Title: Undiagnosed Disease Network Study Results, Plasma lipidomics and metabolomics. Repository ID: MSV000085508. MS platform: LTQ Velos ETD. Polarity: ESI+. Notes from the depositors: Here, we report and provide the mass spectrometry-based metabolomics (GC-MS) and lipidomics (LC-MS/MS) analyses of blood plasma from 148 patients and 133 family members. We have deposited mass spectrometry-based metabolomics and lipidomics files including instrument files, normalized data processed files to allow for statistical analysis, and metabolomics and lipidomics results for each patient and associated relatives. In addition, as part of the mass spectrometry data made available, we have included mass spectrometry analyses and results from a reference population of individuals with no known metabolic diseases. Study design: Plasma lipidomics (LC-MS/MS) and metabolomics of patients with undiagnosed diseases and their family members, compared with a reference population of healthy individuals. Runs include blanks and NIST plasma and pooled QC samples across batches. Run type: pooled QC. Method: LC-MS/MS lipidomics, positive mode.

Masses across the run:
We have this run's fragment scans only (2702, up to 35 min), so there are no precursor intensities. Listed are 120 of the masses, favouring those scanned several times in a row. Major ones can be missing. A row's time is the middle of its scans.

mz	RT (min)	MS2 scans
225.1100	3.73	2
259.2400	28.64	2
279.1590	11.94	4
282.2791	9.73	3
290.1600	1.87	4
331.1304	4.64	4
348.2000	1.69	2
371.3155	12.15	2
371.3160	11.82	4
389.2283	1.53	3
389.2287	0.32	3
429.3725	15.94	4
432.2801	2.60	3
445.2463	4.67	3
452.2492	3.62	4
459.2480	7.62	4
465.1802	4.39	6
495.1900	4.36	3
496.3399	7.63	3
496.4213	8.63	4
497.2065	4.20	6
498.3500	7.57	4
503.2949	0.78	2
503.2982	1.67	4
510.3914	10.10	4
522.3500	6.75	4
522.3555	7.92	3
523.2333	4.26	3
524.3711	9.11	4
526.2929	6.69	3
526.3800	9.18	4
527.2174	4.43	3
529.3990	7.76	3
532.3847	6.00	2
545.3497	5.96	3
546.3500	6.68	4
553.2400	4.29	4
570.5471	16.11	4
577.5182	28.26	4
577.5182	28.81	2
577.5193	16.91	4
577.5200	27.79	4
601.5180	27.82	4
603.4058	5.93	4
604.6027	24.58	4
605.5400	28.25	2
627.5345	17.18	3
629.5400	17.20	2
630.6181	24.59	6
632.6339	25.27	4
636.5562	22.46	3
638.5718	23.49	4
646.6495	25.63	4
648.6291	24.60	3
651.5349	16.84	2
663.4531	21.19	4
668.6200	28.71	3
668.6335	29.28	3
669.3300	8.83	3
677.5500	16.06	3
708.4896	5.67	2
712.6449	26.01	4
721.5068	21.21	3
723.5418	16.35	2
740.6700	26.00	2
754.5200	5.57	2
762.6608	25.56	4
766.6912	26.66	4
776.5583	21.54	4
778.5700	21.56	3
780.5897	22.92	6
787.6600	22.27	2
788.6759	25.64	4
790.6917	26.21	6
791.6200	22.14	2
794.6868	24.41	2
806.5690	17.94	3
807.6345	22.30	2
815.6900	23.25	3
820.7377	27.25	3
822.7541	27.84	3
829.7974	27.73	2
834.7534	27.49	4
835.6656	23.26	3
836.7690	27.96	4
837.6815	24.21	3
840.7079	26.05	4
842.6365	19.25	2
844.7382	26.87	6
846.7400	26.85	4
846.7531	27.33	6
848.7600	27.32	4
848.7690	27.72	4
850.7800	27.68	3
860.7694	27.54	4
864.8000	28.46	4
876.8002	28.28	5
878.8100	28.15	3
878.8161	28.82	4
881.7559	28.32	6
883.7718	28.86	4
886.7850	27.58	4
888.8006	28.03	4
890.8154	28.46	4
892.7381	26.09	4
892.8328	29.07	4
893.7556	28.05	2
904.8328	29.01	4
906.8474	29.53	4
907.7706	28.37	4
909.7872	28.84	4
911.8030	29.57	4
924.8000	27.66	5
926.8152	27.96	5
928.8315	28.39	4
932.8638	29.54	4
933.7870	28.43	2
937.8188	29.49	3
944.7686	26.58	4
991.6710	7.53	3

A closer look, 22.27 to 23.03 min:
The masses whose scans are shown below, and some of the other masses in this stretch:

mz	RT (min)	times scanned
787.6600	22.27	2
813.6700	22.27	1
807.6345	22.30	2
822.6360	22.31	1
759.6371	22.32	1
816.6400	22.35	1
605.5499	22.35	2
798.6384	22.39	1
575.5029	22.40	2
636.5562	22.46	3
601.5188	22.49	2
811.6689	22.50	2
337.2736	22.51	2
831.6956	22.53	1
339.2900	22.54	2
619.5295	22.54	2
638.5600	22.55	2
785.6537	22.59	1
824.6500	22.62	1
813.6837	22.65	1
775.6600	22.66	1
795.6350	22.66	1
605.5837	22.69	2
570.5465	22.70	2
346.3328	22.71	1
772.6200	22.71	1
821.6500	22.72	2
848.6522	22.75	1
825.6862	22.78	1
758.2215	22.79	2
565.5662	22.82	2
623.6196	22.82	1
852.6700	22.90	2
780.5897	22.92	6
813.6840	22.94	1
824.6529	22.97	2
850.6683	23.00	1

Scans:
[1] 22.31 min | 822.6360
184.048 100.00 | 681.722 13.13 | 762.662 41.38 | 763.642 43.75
Tentative composition C48H89NO7P+. This scan alone may not settle the call.

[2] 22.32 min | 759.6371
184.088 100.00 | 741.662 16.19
Likely the lipid SM 38:1;O2 (C43H87N2O6P, [M+H]+).

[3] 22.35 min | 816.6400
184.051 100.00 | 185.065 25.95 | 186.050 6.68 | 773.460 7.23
Tentatively the lipid PC 38:2 (C46H88NO8P, [M+H]+). The selected precursor is its M+2 isotope peak.

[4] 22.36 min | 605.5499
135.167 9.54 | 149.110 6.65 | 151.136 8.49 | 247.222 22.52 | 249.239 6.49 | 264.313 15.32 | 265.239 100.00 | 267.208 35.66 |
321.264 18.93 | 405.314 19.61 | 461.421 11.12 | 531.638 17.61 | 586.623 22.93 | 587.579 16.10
Composition C39H73O4+; not identified further. This scan alone may not settle the call.

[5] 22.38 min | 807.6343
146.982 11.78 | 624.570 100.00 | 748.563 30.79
Tentatively the lipid SM 40:2;O2 (C45H89N2O6P, [M+Na]+).

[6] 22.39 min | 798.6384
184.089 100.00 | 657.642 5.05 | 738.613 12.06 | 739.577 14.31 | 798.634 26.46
Likely the lipid PC O-38:3 (C46H88NO7P, [M+H]+). This scan alone may not settle the call.

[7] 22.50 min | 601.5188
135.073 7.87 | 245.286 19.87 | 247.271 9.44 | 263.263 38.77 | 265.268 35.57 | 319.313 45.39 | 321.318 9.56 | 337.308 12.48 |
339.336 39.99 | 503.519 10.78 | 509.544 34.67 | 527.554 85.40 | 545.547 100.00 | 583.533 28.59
Tentative composition C39H69O4+. This scan alone may not settle the call. Much of the strong signal is not assigned to this ion.

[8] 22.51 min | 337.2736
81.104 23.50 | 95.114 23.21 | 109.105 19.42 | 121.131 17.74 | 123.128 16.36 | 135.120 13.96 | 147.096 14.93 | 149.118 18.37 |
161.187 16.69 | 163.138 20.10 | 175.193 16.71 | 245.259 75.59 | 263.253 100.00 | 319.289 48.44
Tentative composition C21H37O3+. Much of the strong signal is not assigned to this ion.

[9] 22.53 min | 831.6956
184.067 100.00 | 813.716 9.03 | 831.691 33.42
Tentative composition C47H96N2O7P+. This scan alone may not settle the call. Much of the strong signal is not assigned to this ion.

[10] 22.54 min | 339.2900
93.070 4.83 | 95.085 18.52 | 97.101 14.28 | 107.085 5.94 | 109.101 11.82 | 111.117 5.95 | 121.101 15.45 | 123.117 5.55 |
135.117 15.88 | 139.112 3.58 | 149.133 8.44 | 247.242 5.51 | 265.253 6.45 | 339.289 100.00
C21H39O3+; most likely C21H40O4 as [M+H-H2O]+. No structure assigned.

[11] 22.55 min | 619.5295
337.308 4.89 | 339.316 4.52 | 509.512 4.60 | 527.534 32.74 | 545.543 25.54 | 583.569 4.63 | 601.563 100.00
Reads as inorganic or metal-containing ion.

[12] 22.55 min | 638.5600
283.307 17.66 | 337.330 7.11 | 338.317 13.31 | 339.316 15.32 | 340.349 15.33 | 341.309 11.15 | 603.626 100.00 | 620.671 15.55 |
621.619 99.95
Reads as inorganic or metal-containing ion.

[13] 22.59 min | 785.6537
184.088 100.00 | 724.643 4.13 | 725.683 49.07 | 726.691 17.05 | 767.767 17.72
Likely the lipid SM 40:2;O2 (C45H89N2O6P, [M+H]+).

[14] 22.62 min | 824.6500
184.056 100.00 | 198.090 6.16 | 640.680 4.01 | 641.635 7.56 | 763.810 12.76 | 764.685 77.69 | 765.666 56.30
Tentative composition C48H91NO7P+. This scan alone may not settle the call. Much of the strong signal is not assigned to this ion.

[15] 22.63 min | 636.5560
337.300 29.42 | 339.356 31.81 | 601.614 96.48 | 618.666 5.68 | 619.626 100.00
Tentative composition C39H74NO5+. This scan alone may not settle the call. Much of the strong signal is not assigned to this ion.

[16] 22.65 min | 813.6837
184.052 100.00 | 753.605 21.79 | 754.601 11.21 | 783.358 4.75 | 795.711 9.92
Tentatively the lipid SM 42:2;O2 (C47H93N2O6P, [M+H]+).

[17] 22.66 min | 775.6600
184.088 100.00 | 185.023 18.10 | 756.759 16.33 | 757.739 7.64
Tentatively the lipid PE-Cer 42:1;O2 (C44H89N2O6P, [M+H]+). The selected precursor is its M+2 isotope peak.

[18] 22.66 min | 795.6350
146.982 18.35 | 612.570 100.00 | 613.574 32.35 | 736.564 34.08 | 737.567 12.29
Fragment formulas: 736.564 C41H80NNaO6P+, 146.982 C2H5NaO4P+. C44H89N2NaO6P+; most likely C44H89N2O6P as [M+Na]+. No structure assigned.

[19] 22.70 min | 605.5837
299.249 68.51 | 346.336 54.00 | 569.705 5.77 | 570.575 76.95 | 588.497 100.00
Reads as inorganic or metal-containing ion. This scan alone may not settle the call.

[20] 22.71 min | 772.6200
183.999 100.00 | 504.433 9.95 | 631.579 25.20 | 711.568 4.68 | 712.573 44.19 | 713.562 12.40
Tentative composition C44H87NO7P+. This scan alone may not settle the call.

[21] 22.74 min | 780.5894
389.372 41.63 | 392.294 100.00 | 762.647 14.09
Tentative composition C45H83NO7P+. Class: Glycerophospholipids.

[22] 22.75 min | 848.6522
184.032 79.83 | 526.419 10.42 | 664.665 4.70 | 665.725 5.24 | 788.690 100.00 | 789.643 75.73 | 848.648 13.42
Tentative composition C50H91NO7P+. This scan alone may not settle the call.

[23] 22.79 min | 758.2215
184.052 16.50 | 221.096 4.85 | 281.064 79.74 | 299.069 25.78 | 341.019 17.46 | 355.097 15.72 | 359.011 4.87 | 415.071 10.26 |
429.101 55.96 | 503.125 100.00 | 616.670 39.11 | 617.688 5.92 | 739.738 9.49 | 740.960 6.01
Reads as siloxane background ion. This scan alone may not settle the call.

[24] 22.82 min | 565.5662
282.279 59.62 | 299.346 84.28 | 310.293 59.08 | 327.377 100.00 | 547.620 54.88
Composition C36H73N2O2+; not identified further. This scan alone may not settle the call. Much of the strong signal is not assigned to this ion.

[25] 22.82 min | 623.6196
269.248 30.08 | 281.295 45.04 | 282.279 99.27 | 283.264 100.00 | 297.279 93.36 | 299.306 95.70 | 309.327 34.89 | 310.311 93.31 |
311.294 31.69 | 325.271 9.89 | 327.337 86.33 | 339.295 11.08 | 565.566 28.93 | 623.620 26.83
Reads as inorganic or metal-containing ion. This scan alone may not settle the call.

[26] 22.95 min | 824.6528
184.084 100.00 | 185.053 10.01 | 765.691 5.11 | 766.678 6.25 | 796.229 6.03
Tentative composition C48H91NO7P+.

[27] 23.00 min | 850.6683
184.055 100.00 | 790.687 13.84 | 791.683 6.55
Tentative composition C50H93NO7P+. This scan alone may not settle the call. Much of the strong signal is not assigned to this ion.

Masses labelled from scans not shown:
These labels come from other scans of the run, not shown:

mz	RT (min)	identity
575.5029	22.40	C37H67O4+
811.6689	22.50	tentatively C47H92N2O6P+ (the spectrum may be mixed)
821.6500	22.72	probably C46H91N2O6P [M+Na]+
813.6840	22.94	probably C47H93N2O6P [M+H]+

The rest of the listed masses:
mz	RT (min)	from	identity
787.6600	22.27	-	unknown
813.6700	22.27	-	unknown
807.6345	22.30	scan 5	tentatively SM 40:2;O2, C45H89N2O6P [M+Na]+
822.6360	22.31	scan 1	tentatively C48H89NO7P+
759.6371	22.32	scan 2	likely SM 38:1;O2, C43H87N2O6P [M+H]+
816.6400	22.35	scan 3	perhaps an isotope peak of C46H89NO8P+
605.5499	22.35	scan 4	probably C39H73O4+
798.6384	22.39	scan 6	likely PC O-38:3, C46H88NO7P [M+H]+
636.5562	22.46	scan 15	tentatively C39H74NO5+ (the spectrum may be mixed)
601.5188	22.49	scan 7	tentatively C39H69O4+ (the spectrum may be mixed)
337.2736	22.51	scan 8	tentatively C21H37O3+ (the spectrum may be mixed)
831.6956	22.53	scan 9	tentatively C47H96N2O7P+ (the spectrum may be mixed)
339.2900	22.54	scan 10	probably C21H40O4 [M+H-H2O]+
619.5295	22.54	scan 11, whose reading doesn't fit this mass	unknown
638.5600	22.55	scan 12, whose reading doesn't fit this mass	unknown
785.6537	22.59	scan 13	likely SM 40:2;O2, C45H89N2O6P [M+H]+
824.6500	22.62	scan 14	tentatively C48H91NO7P+ (the spectrum may be mixed)
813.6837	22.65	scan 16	tentatively SM 42:2;O2, C47H93N2O6P [M+H]+
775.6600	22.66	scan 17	perhaps an isotope peak of C44H90N2O6P+
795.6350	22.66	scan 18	probably C44H89N2O6P [M+Na]+
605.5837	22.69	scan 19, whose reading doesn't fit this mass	unknown
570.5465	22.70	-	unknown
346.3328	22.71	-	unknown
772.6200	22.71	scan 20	tentatively C44H87NO7P+
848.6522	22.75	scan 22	tentatively C50H91NO7P+
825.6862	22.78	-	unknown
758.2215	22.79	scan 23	probably a siloxane background ion
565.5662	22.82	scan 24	probably C36H73N2O2+ (the spectrum may be mixed)
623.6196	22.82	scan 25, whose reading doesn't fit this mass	unknown
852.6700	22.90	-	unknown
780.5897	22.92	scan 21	tentatively C45H83NO7P+
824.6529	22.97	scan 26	tentatively C48H91NO7P+
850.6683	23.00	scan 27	tentatively C50H93NO7P+ (the spectrum may be mixed)